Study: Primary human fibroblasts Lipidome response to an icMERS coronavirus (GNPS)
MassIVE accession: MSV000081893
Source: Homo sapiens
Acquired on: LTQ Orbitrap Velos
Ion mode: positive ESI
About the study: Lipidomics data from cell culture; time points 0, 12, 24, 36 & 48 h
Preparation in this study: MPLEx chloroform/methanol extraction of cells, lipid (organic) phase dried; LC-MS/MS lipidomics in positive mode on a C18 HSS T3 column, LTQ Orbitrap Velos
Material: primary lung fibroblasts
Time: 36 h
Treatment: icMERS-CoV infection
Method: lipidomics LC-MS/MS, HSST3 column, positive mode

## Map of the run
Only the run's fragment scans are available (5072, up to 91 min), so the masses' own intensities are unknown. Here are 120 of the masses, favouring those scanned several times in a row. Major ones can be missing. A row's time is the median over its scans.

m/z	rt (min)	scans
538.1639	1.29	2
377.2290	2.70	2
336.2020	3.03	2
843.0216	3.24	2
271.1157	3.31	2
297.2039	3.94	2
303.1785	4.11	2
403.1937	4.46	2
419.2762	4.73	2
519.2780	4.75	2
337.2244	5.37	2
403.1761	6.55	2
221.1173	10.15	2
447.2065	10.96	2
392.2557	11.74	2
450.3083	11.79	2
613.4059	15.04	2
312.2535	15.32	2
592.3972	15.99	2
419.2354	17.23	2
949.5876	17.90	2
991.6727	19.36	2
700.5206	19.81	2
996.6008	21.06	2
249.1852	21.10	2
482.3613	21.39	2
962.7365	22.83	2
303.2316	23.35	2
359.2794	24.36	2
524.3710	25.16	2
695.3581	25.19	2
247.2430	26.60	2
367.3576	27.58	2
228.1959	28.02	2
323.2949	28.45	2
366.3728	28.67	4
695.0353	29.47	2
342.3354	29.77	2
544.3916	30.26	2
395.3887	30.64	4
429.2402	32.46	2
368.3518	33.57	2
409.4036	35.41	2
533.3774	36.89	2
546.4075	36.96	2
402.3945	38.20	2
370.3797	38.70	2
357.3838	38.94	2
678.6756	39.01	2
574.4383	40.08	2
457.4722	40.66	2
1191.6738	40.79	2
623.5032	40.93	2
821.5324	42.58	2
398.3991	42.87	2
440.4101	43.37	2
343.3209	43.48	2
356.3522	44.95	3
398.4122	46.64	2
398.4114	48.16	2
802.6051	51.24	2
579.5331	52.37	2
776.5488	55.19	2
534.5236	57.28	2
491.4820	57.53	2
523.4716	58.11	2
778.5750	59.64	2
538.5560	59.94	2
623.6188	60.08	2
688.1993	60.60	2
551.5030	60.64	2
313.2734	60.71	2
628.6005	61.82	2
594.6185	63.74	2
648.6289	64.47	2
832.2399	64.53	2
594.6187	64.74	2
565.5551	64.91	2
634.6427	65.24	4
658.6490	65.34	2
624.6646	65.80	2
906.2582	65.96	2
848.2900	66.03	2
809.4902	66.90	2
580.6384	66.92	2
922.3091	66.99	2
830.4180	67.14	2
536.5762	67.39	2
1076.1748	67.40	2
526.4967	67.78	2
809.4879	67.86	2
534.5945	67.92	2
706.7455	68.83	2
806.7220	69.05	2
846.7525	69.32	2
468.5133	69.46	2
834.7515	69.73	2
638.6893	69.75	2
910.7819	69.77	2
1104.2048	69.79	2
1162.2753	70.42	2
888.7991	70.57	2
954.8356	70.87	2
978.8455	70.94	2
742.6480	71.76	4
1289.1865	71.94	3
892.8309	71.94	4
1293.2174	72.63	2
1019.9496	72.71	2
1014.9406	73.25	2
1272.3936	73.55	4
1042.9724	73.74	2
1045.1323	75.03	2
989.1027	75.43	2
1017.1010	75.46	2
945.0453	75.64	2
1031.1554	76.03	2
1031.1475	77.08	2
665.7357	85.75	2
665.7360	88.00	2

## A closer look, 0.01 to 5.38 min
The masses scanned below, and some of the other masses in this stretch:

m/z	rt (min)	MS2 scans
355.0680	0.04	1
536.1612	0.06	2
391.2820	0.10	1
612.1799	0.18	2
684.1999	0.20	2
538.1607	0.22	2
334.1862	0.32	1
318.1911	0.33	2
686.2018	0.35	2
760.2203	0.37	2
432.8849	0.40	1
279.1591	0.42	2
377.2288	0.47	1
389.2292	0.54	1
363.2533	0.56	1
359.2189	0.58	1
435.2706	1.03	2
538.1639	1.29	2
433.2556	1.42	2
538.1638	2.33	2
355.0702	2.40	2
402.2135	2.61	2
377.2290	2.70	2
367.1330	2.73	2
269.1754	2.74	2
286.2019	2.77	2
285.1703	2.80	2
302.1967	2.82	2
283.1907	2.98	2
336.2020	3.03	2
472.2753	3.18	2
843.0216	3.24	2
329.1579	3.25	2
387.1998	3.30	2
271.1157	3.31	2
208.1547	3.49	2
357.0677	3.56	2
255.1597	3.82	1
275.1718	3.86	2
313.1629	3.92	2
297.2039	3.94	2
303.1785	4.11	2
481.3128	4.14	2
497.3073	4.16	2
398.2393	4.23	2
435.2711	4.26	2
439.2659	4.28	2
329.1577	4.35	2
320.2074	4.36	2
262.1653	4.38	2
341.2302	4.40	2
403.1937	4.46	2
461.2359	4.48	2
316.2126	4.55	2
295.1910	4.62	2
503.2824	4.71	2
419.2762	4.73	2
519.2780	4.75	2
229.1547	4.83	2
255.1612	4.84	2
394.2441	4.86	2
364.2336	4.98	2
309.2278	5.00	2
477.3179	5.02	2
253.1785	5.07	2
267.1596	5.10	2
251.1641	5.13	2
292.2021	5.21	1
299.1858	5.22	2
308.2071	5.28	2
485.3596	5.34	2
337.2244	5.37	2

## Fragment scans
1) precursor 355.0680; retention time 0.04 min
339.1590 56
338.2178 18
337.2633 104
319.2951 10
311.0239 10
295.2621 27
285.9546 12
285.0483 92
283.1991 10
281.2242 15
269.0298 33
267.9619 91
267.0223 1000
Likely siloxane background ion. A better scan would help confirm this.

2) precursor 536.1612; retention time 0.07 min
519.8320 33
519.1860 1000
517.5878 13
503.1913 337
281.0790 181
Likely siloxane background ion. A better scan would help confirm this.

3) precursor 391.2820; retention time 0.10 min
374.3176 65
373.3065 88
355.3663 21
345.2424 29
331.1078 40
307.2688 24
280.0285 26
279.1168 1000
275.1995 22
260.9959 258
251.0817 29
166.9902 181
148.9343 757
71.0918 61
Tentative composition C24H39O4+. A better scan would help confirm this. Much of the strong signal is not assigned to this ion.

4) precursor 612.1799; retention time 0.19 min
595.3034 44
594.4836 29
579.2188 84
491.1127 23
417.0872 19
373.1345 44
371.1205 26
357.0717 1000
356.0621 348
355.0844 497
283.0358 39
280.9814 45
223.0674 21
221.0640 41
Likely siloxane background ion. A better scan would help confirm this.

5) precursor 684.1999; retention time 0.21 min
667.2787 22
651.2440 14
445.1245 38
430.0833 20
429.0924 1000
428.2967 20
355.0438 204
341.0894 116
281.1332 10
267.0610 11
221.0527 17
Likely siloxane background ion. A better scan would help confirm this.

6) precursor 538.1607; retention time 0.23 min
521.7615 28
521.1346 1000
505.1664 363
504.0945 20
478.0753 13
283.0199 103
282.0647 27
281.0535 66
Precursor loses NH3 to 521.1346. Formula candidates: C25H29N3NaO7S+, score 0.19.

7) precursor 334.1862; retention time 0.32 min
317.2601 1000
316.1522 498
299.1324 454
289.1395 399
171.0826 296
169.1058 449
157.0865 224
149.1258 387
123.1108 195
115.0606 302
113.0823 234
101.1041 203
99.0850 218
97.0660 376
Fragments with one fitting formula: 157.0865 C8H13O3+.

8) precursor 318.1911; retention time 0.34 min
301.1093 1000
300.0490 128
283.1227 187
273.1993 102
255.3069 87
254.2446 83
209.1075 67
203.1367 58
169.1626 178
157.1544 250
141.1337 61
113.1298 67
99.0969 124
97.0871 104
Ion formula C15H28NO6+; adduct and structure open. A better scan would help confirm this. Much of the strong signal is not assigned to this ion.

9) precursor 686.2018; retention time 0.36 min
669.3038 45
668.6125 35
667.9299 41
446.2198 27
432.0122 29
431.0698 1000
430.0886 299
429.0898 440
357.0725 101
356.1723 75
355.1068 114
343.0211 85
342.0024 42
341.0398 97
Likely siloxane background ion. A better scan would help confirm this.

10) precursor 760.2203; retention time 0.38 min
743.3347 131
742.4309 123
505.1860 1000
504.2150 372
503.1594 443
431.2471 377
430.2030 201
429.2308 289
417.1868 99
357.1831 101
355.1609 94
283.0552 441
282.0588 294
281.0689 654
Likely siloxane background ion. A better scan would help confirm this.

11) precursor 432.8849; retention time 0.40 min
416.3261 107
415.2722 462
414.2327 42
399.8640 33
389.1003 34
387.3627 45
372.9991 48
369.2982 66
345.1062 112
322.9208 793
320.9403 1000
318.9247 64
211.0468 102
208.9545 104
Likely inorganic or metal-containing ion. A better scan would help confirm this.

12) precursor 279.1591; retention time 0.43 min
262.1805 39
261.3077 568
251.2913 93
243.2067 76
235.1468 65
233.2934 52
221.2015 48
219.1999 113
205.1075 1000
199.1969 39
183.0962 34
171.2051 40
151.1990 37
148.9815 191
Ion formula C16H23O4+; adduct and structure open. A better scan would help confirm this. Much of the strong signal is not assigned to this ion.

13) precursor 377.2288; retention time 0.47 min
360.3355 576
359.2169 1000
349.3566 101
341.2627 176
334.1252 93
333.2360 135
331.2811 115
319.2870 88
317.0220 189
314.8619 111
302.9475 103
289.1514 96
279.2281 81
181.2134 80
Tentative composition C20H34NaO5+.

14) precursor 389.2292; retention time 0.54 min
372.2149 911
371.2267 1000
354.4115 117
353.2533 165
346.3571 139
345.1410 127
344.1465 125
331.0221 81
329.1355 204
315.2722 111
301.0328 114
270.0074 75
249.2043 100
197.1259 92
Tentative composition C21H34NaO5+. Much of the strong signal is not assigned to this ion.

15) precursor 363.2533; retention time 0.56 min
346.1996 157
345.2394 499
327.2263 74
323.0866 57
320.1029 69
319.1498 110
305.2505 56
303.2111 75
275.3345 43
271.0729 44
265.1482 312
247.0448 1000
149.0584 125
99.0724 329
Tentative composition C22H35O4+. Much of the strong signal is not assigned to this ion.

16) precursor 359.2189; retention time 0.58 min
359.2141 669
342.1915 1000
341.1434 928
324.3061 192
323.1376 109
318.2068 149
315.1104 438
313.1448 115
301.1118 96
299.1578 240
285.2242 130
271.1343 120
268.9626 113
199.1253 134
Precursor loses NH3 to 342.1915.

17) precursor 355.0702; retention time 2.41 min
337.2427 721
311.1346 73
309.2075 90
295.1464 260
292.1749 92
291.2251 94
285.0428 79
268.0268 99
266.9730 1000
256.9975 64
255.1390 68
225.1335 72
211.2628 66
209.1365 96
Likely siloxane background ion. A better scan would help confirm this.

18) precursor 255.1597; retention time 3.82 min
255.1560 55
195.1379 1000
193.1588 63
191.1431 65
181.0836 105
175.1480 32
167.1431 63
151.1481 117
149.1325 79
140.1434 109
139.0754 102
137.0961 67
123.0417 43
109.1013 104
C14H23O4+; most likely C14H22O4 as [M+H]+. No structure assigned.
Annotated peaks:
m/z 109.1013 C8H13+
m/z 137.0961 C9H13O+
m/z 139.0754 C8H11O2+
m/z 149.1325 C11H17+
m/z 151.1481 C11H19+
m/z 167.1431 C11H19O+ (loss of C3H4O3)
m/z 191.1431 C13H19O+ (loss of CH2O2 + H2O)
m/z 193.1588 C13H21O+ (loss of CH2O3)
m/z 195.1379 C12H19O2+ (loss of C2H4O2)
m/z 255.1560 precursor

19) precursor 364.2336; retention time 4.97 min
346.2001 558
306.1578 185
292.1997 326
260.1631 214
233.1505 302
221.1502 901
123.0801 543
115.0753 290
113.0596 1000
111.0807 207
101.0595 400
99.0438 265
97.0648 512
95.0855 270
Fragments with one fitting formula: 111.0807 C7H11O+, 95.0855 C7H11+.

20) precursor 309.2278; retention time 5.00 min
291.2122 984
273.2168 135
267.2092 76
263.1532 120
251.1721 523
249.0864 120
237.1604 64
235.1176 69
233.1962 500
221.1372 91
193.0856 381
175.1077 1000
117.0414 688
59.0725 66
Tentative composition C15H33O6+. A better scan would help confirm this. Much of the strong signal is not assigned to this ion.

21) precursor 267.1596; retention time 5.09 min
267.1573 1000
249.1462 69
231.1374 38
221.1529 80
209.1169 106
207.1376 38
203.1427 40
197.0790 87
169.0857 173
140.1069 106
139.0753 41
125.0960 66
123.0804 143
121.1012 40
C15H23O4+; most likely C15H22O4 as [M+H]+. No structure assigned.
Annotated peaks:
m/z 121.1012 C9H13+
m/z 123.0804 C8H11O+
m/z 125.0960 C8H13O+
m/z 139.0753 C8H11O2+
m/z 169.0857 C9H13O3+ (loss of C6H10O)
m/z 203.1427 C14H19O+ (loss of CH2O2 + H2O)
m/z 207.1376 C13H19O2+ (loss of C2H4O2)
m/z 209.1169 C12H17O3+ (loss of C3H6O)
m/z 221.1529 C14H21O2+ (loss of CH2O2)
m/z 231.1374 C15H19O2+ (loss of 2 H2O)
m/z 267.1573 precursor

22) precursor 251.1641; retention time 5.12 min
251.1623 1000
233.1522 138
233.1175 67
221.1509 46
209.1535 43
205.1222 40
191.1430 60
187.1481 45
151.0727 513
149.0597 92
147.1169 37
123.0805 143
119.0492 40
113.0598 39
Tentative composition C15H23O3+.

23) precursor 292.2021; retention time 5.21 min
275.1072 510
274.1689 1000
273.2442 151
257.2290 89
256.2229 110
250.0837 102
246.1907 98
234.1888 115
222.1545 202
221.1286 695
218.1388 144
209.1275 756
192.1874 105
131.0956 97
Formula candidates: C16H26N3O2+, score 0.19.

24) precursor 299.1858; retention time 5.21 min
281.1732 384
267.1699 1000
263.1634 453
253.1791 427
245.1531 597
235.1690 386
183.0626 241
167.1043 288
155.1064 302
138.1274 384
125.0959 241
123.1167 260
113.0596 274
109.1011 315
Tentative composition C16H27O5+. A better scan would help confirm this.
Annotated peaks:
m/z 109.1011 C8H13+
m/z 113.0596 C6H9O2+
m/z 123.1167 C9H15+
m/z 125.0959 C8H13O+
m/z 155.1064 C9H15O2+
m/z 235.1690 C15H23O2+ (loss of CH2O2 + H2O)
m/z 245.1531 C16H21O2+ (loss of 3 H2O)
m/z 253.1791 C15H25O3+ (loss of CH2O2)
m/z 263.1634 C16H23O3+ (loss of 2 H2O)
m/z 281.1732 C16H25O4+ (loss of H2O)

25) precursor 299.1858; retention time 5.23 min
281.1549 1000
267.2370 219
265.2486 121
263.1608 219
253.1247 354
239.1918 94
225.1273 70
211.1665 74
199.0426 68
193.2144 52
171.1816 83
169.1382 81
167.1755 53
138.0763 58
Tentative composition C16H27O5+. A better scan would help confirm this. Much of the strong signal is not assigned to this ion.

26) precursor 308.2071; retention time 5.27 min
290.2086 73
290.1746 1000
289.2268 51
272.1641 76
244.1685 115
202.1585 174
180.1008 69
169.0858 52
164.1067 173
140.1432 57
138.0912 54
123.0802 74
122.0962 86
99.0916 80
Fragments with one fitting formula: 140.1432 C9H18N+, 99.0916 C5H11N2+. Formula candidates: C15H26N5O2+, score 0.10.

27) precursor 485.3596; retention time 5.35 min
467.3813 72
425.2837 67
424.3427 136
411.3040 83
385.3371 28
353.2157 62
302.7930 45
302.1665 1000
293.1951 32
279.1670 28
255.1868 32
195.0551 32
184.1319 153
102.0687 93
Ion formula C26H49N2O6+; adduct and structure open. A better scan would help confirm this. Much of the strong signal is not assigned to this ion.

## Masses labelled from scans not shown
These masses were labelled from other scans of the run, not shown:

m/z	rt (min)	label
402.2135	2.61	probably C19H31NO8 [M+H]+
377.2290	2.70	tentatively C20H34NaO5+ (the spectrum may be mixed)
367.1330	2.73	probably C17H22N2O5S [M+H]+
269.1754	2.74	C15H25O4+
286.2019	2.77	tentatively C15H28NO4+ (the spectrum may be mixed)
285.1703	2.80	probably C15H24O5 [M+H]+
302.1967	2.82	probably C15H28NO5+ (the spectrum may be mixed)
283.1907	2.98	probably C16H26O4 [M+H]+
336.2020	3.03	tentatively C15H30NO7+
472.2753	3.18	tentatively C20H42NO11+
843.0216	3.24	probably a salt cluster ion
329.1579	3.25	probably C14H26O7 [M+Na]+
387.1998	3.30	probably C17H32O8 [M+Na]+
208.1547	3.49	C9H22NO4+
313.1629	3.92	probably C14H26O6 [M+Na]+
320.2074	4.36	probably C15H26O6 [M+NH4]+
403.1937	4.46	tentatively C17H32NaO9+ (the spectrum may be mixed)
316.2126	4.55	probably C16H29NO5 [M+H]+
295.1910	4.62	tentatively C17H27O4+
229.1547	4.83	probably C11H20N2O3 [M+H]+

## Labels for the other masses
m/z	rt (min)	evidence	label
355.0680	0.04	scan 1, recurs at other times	probably a siloxane background ion (perhaps background, or a peak's tail)
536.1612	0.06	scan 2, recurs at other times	probably a siloxane background ion (perhaps background, or a peak's tail)
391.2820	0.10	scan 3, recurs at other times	tentatively C24H39O4+ (the spectrum may be mixed) (perhaps background, or a peak's tail)
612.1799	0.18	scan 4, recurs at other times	probably a siloxane background ion (perhaps background, or a peak's tail)
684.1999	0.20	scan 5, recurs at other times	probably a siloxane background ion (perhaps background, or a peak's tail)
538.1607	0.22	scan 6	unknown
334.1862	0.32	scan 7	unknown
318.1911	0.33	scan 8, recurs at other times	probably C15H28NO6+ (the spectrum may be mixed) (perhaps background, or a peak's tail)
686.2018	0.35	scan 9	probably a siloxane background ion
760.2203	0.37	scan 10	probably a siloxane background ion
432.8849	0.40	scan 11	probably an inorganic or metal-containing ion
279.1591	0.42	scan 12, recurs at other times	probably C16H23O4+ (the spectrum may be mixed) (perhaps background, or a peak's tail)
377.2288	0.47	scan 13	tentatively C20H34NaO5+
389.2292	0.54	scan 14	tentatively C21H34NaO5+ (the spectrum may be mixed)
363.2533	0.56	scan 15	tentatively C22H35O4+ (the spectrum may be mixed)
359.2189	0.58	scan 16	unknown
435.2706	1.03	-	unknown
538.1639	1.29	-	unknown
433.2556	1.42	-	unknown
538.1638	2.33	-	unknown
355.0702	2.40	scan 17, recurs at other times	probably a siloxane background ion (perhaps background, or a peak's tail)
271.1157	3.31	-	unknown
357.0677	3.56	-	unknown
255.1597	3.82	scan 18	probably C14H22O4 [M+H]+
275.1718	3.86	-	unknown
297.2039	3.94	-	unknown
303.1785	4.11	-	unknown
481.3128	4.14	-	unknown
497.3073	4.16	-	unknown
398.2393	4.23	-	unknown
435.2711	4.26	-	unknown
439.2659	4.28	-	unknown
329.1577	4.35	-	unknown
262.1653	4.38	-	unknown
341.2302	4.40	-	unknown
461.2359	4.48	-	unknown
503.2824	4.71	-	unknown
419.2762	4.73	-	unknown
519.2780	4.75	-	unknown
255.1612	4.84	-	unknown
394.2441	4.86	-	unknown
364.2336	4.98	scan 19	unknown
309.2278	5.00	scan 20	tentatively C15H33O6+ (the spectrum may be mixed)
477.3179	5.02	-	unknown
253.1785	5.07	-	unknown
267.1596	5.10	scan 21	probably C15H22O4 [M+H]+
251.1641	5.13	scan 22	tentatively C15H23O3+
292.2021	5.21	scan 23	unknown
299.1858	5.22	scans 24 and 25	tentatively C16H27O5+
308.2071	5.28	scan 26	unknown
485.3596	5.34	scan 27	probably C26H49N2O6+ (the spectrum may be mixed)
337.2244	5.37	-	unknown